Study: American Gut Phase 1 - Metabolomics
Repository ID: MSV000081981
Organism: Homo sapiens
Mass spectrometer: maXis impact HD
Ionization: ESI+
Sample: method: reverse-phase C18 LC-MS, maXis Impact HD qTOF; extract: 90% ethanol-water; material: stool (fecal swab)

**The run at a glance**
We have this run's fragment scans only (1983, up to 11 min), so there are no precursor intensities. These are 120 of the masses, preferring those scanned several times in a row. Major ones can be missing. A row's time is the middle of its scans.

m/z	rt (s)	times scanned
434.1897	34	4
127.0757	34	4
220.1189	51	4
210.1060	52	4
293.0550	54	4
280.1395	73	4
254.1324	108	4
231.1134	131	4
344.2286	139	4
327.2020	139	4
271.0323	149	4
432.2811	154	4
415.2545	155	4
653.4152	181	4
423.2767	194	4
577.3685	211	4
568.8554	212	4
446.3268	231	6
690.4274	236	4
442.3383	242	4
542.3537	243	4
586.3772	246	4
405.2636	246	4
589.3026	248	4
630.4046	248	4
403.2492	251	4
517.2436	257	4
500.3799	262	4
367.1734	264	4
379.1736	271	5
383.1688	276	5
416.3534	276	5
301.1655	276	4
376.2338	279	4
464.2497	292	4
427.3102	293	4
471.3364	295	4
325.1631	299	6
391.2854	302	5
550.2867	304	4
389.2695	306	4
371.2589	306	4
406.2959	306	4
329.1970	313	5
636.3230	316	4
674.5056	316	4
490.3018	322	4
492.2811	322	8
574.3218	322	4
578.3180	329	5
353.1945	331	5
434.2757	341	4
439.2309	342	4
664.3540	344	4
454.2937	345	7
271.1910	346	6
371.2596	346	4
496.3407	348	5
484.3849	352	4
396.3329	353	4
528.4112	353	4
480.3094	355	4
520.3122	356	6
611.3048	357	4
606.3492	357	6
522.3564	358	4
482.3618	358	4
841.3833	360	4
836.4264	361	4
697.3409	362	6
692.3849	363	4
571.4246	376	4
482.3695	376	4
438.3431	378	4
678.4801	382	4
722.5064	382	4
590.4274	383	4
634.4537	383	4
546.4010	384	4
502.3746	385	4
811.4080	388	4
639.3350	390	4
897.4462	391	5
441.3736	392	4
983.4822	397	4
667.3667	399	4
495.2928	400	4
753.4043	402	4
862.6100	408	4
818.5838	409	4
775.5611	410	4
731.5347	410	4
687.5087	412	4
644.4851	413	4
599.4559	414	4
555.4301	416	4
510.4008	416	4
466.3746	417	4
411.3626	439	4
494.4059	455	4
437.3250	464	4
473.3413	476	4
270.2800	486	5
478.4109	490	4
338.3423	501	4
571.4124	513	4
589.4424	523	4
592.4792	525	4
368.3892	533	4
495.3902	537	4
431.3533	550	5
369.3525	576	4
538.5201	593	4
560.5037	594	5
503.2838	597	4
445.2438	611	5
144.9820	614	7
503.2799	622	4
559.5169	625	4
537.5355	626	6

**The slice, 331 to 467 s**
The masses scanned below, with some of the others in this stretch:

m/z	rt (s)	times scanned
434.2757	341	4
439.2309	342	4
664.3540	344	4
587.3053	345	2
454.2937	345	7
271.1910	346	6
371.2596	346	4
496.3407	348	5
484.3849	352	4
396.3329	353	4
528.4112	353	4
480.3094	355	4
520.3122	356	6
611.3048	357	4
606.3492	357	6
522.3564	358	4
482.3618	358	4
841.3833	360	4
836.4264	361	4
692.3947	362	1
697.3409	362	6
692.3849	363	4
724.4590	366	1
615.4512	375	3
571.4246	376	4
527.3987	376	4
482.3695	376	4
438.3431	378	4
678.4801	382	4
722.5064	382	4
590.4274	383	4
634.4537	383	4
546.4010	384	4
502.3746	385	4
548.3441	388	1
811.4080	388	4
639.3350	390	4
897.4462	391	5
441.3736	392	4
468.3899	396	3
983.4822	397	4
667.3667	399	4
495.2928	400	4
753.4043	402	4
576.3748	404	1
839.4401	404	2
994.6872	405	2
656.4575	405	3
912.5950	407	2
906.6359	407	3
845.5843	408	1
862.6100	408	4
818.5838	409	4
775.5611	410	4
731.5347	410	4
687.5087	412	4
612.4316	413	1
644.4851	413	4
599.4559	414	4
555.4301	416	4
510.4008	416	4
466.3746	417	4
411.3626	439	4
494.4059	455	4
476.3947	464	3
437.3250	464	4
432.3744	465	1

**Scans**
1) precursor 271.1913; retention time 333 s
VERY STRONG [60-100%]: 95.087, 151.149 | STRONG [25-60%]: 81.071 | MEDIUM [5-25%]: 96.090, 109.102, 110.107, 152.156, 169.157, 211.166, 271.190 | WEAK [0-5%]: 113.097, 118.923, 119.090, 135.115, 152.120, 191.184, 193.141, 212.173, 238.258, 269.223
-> C15H27O4+; most likely C15H26O4 as [M+H]+. No structure assigned. A better scan would help confirm this.
Fragment ions:
- 81.071: C6H9+ loss of C9H18O4
- 109.102: C8H13+ loss of C7H14O4
- 151.149: C11H19+ loss of C4H8O4
- 271.190: C15H27O4+ precursor

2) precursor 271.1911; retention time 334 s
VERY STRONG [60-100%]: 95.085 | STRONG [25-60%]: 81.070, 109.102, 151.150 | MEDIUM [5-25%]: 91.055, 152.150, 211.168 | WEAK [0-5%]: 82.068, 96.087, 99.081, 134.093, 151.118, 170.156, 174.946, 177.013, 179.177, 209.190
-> C15H27O4+; most likely C15H26O4 as [M+H]+. No structure assigned. A better scan would help confirm this.
Fragment ions:
- 81.070: C6H9+ loss of C9H18O4
- 91.055: C7H7+
- 95.085: C7H11+ loss of C8H16O4
- 209.190: C14H25O+ loss of CH2O3
- 211.168: C13H23O2+ loss of C2H4O2

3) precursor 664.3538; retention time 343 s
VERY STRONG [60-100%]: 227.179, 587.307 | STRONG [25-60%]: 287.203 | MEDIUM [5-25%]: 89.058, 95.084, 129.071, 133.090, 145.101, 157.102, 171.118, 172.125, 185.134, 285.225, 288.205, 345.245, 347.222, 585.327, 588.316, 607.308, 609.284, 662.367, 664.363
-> Best ion formula, uncertain: C31H54NO14+. This ion alone may not settle the call.
Fragment ions:
- 145.101: C11H13+
- 227.179: C17H23+
- 347.222: C21H31O4+
- 585.327: C30H49O11+ loss of CH5NO3
- 587.307: C29H47O12+ loss of C2H7NO2
- 588.316: C29H48O12+•

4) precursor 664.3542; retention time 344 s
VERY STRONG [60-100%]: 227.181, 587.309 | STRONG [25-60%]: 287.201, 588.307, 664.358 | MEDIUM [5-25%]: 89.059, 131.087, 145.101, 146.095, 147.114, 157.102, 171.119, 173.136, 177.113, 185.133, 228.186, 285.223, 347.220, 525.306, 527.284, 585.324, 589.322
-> Best ion formula, uncertain: C31H54NO14+. This ion alone may not settle the call.
Fragment ions:
- 89.059: C4H9O2+
- 145.101: C11H13+
- 185.133: C14H17+
- 287.201: C19H27O2+
- 347.220: C21H31O4+
- 525.306: C28H45O9+ loss of C3H9NO5
- 527.284: C27H43O10+ loss of C4H11NO4
- 585.324: C30H49O11+ loss of CH5NO3
- 587.309: C29H47O12+ loss of C2H7NO2
- 589.322: C29H49O12+ loss of C2H5NO2
- 664.358: C31H54NO14+ precursor

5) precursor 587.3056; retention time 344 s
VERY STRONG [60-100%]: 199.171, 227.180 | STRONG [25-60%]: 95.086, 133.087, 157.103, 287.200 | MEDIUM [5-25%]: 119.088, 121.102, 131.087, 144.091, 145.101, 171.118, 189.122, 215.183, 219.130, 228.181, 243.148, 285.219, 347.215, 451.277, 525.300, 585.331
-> Best ion formula, uncertain: C29H47O12+. A better scan would help confirm this.

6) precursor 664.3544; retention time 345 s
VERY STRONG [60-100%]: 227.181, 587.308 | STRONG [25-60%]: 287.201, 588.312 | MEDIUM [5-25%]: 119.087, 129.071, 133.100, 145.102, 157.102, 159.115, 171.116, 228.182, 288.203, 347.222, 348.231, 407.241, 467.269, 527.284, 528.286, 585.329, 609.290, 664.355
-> Best ion formula, uncertain: C31H54NO14+. This ion alone may not settle the call.
Fragment ions:
- 145.102: C11H13+
- 171.116: C13H15+
- 287.201: C19H27O2+
- 347.222: C21H31O4+
- 348.231: C24H30NO+
- 407.241: C23H35O6+
- 527.284: C27H43O10+ loss of C4H11NO4
- 585.329: C30H49O11+ loss of CH5NO3
- 587.308: C29H47O12+ loss of C2H7NO2
- 664.355: C31H54NO14+ precursor

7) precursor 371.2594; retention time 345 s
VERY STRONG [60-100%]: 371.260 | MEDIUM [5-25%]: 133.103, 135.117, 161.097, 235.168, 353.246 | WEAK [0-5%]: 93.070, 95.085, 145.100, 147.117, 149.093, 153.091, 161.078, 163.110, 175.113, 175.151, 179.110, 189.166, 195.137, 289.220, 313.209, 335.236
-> The ion is C24H35O3+.

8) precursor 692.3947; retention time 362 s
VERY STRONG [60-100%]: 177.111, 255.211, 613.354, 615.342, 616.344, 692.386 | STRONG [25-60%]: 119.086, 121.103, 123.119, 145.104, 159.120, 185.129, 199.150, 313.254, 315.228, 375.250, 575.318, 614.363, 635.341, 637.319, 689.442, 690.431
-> No formula scored well. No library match.

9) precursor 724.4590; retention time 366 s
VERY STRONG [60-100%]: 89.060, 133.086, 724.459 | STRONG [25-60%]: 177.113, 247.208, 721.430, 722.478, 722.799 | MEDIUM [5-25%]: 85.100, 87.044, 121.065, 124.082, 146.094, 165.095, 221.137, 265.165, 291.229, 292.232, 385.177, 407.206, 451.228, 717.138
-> Low-mass fragments fit 121.065 C8H9O+, 89.060 C4H9O2+, 87.044 C4H7O2+, 85.100 C6H13+. No formula scored well. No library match.

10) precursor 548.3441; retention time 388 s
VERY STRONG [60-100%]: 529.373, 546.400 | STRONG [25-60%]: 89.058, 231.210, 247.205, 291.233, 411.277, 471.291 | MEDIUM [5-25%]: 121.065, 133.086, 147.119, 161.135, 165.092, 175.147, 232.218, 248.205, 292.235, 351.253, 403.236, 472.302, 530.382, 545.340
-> Best ion formula, uncertain: C27H50NO10+.

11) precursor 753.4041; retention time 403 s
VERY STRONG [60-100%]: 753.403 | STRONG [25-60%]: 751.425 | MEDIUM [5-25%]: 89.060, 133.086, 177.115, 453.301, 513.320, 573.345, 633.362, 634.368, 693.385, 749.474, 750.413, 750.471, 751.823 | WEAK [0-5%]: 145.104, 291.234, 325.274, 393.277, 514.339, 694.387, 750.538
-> Precursor loses C2H4O2 to 693.385. Low-mass fragments fit 89.060 C4H9O2+. No formula scored well. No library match.

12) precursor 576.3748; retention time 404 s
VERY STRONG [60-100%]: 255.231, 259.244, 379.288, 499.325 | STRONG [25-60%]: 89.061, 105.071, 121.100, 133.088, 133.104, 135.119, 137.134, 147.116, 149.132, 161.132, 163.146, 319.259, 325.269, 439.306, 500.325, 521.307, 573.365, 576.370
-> Best ion formula, uncertain: C29H54NO10+.

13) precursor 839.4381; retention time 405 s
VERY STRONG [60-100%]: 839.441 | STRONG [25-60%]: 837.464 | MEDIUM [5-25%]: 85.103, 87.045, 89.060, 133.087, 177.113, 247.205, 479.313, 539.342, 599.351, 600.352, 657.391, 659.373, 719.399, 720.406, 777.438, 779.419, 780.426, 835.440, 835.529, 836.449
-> Best ion formula, uncertain: C41H68NaO16+. A better scan would help confirm this.
Fragment ions:
- 89.060: C4H9O2+
- 247.205: C17H27O+
- 479.313: C29H44NaO4+
- 539.342: C26H51O11+
- 599.351: C33H52NaO8+
- 659.373: C35H56NaO10+ loss of C6H12O6
- 777.438: C40H66NaO13+ loss of CH2O3
- 839.441: C41H68NaO16+ precursor

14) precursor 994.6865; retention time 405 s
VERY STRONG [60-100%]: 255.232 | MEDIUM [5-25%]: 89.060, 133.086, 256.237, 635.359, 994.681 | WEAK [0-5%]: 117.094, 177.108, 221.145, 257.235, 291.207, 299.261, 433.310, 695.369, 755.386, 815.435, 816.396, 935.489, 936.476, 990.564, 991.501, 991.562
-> Low-mass fragments fit 89.060 C4H9O2+. No formula scored well. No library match.

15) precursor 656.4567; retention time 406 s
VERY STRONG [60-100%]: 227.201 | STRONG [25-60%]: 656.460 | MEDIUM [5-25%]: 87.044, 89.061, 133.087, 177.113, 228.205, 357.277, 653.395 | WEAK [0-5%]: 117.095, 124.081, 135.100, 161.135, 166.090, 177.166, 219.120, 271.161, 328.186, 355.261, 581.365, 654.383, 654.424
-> [M+NH4]+ of C32H62O12; a weak lead is CCCCCCCCCCCC(=O)OCCOCCOCCOCCOCCOCCOCCOCCOCCOC(C)=O or something close to it. Class: Fatty Acyls. A better scan would help confirm this.
Fragment ions:
- 87.044: C4H7O2+
- 227.201: C14H27O2+
- 357.277: C24H37O2+
- 656.460: C32H66NO12+ precursor

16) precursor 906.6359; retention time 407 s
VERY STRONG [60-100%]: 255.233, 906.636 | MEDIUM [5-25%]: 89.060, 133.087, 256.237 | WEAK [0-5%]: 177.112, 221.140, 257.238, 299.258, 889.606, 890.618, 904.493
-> [M+NH4]+ of C44H88O17; probably CCCCCCCCCCCCCC(=O)OCCOCCOCCOCCOCCOCCOCCOCCOCCOCCOCCOCCOCCOCCOCCO or a near isomer. Class: Fatty Acyls.
Fragment ions:
- 89.060: C4H9O2+
- 255.233: C16H31O2+
- 906.636: C44H92NO17+ precursor

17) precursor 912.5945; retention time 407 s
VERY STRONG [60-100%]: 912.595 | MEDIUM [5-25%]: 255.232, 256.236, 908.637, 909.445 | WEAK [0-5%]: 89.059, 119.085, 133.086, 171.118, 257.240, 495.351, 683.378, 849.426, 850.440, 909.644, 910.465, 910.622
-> Low-mass fragments fit 119.085 C9H11+, 89.059 C4H9O2+. No formula scored well. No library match.

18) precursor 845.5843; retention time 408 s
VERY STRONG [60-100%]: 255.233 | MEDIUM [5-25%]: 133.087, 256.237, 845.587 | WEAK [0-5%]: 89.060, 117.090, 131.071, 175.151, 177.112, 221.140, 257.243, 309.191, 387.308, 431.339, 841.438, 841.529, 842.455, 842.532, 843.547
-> Best ion formula, uncertain: C42H85O16+. This ion alone may not settle the call.

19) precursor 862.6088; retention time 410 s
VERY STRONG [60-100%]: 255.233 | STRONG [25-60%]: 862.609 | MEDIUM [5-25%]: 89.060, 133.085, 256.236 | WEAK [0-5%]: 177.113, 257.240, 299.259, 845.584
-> [M+NH4]+ of C42H84O16; probably CCCCCCCCCCCCCC(=O)OCCOCCOCCOCCOCCOCCOCCOCCOCCOCCOCCOCCOCCOCCO or a near isomer. Class: Fatty Acyls.
Fragment ions:
- 89.060: C4H9O2+
- 255.233: C16H31O2+
- 862.609: C42H88NO16+ precursor

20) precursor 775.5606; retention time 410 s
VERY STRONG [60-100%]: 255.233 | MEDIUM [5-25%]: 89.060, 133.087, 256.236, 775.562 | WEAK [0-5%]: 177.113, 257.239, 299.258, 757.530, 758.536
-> Best ion formula, uncertain: C39H81O14+. The selected precursor is its M+2 isotope peak.

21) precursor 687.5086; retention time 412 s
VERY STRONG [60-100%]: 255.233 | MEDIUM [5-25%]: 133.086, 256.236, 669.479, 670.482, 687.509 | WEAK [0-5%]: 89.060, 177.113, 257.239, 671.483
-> C35H73O12+; most likely C35H72O12 as [M+H]+. No structure assigned. Class: Organooxygen compounds. The selected precursor is its M+2 isotope peak.

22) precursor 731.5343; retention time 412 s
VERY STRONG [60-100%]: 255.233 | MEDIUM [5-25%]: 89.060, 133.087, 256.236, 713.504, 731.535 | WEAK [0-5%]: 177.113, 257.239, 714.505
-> Low-mass fragments fit 89.060 C4H9O2+. No formula scored well. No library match.

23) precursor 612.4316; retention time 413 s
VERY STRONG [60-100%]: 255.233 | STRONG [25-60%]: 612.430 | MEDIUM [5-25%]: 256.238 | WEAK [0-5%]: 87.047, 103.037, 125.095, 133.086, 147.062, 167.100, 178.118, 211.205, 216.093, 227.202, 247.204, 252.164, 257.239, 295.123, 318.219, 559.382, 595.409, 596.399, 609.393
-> C30H62NO11+; most likely C30H58O11 as [M+NH4]+. No structure assigned.
Fragment ions:
- 255.233: C16H31O2+
- 612.430: C30H62NO11+ precursor
Ranked candidates for C30H58O11 [M+NH4]+:
- CCCCCCCCCCCCCC(=O)OCCOCCOCCOCCOCCOCCOCCOCC(=O)O (in silico): 20%
- something else: 80%

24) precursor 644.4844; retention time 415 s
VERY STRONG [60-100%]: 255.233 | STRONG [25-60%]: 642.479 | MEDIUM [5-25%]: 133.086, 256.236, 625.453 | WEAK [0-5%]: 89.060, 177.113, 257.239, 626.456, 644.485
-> Best ion formula, uncertain: C34H71KNO7+. This ion alone may not settle the call.
Fragment ions:
- 255.233: C16H31O2+

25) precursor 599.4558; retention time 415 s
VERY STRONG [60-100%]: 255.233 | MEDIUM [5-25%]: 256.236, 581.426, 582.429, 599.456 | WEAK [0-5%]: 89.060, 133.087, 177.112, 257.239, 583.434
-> Best ion formula, uncertain: C31H65O10+. The selected precursor is its M+2 isotope peak.

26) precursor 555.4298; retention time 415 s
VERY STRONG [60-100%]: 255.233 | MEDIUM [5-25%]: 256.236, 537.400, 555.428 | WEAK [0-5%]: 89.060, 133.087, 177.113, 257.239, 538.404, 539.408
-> C29H61O9+; most likely C29H60O9 as [M+H]+. No structure assigned. The selected precursor is its M+2 isotope peak.

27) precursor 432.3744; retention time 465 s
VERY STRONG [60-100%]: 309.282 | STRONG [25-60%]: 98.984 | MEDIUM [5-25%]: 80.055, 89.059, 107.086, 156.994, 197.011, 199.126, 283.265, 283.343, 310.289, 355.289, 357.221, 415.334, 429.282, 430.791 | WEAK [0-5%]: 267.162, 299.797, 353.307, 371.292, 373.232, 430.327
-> Low-mass fragments fit 107.086 C8H11+, 89.059 C4H9O2+. No formula scored well. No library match.

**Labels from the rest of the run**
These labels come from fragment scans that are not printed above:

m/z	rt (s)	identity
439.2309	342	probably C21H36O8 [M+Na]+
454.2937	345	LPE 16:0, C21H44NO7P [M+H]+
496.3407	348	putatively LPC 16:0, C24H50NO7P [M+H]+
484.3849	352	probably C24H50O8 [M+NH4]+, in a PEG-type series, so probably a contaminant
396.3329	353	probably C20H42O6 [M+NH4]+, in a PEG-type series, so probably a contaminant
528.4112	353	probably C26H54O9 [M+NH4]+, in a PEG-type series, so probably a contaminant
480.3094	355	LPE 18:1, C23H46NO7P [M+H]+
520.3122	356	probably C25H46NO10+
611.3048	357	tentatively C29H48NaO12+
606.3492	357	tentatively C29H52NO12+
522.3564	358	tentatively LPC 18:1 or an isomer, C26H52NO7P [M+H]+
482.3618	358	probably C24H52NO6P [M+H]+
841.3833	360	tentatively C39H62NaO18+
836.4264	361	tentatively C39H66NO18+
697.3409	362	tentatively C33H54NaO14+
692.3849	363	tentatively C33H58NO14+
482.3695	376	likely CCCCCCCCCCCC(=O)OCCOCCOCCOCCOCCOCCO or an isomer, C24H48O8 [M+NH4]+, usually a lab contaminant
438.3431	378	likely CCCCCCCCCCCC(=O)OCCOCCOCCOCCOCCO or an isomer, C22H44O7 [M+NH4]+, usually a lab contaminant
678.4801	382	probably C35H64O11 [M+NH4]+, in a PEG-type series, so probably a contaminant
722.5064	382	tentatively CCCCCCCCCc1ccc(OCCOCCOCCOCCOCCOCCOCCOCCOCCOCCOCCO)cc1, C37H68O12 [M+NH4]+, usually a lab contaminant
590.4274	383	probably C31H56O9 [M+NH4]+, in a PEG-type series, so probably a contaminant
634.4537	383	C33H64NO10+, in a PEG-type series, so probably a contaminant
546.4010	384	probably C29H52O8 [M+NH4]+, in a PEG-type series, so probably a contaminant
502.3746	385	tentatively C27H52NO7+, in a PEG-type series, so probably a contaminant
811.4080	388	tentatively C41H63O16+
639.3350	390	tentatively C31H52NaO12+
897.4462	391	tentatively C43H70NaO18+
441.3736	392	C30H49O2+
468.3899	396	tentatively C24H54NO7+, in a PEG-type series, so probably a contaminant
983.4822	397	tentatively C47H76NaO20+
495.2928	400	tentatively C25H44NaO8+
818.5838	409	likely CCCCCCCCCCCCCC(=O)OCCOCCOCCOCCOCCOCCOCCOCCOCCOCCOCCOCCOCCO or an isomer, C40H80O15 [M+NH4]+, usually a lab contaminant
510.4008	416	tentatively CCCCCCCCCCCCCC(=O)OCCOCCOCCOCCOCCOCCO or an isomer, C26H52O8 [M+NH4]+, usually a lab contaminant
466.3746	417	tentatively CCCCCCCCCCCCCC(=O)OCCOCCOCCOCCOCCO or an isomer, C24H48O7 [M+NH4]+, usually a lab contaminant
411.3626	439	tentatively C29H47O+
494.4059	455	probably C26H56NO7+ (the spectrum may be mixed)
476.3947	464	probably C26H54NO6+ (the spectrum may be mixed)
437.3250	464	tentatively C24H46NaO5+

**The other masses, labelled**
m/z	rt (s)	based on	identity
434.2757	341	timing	probably [M+NH4]+ of the molecule that gives 439.2309 (C21H36O8)
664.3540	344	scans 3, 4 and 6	tentatively C31H54NO14+
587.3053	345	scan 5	tentatively C29H47O12+
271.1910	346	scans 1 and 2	probably C15H26O4 [M+H]+
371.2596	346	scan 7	probably C24H35O3+
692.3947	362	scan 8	unknown
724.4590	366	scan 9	unknown
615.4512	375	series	likely an ethoxylated polymer, in a series with steps of C2H4O
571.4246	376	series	likely an ethoxylated polymer, in a series with steps of C2H4O
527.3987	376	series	likely an ethoxylated polymer, in a series with steps of C2H4O
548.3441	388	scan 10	tentatively C27H50NO10+
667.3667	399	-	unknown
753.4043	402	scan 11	unknown
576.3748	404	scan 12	tentatively C29H54NO10+
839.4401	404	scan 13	tentatively C41H68NaO16+
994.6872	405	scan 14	unknown
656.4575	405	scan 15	tentatively CCCCCCCCCCCC(=O)OCCOCCOCCOCCOCCOCCOCCOCCOCCOC(C)=O or an isomer, C32H62O12 [M+NH4]+, usually a lab contaminant
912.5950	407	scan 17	unknown
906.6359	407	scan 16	likely CCCCCCCCCCCCCC(=O)OCCOCCOCCOCCOCCOCCOCCOCCOCCOCCOCCOCCOCCOCCOCCO or an isomer, C44H88O17 [M+NH4]+, usually a lab contaminant
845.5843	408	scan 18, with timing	probably [M+H]+ of the molecule that gives 862.6100 (C42H84O16), usually a lab contaminant
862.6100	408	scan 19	likely CCCCCCCCCCCCCC(=O)OCCOCCOCCOCCOCCOCCOCCOCCOCCOCCOCCOCCOCCOCCO or an isomer, C42H84O16 [M+NH4]+, usually a lab contaminant
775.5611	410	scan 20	perhaps an isotope peak of C39H81O14+
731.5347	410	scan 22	unknown
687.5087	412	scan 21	perhaps an isotope peak of C35H73O12+
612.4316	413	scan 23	probably C30H58O11 [M+NH4]+
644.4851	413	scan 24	tentatively C34H71KNO7+
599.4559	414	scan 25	perhaps an isotope peak of C31H65O10+
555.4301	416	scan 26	perhaps an isotope peak of C29H61O9+
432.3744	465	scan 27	unknown

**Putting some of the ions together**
- At 342 s, 2 masses probably come from one molecule, C21H36O8: 439.2309 [M+Na]+ and 434.2757 [M+NH4]+.
- At 408 s, 2 masses probably come from one molecule, likely CCCCCCCCCCCCCC(=O)OCCOCCOCCOCCOCCOCCOCCOCCOCCOCCOCCOCCOCCOCCO or an isomer (C42H84O16), usually a lab contaminant: 862.6100 [M+NH4]+ and 845.5843 [M+H]+.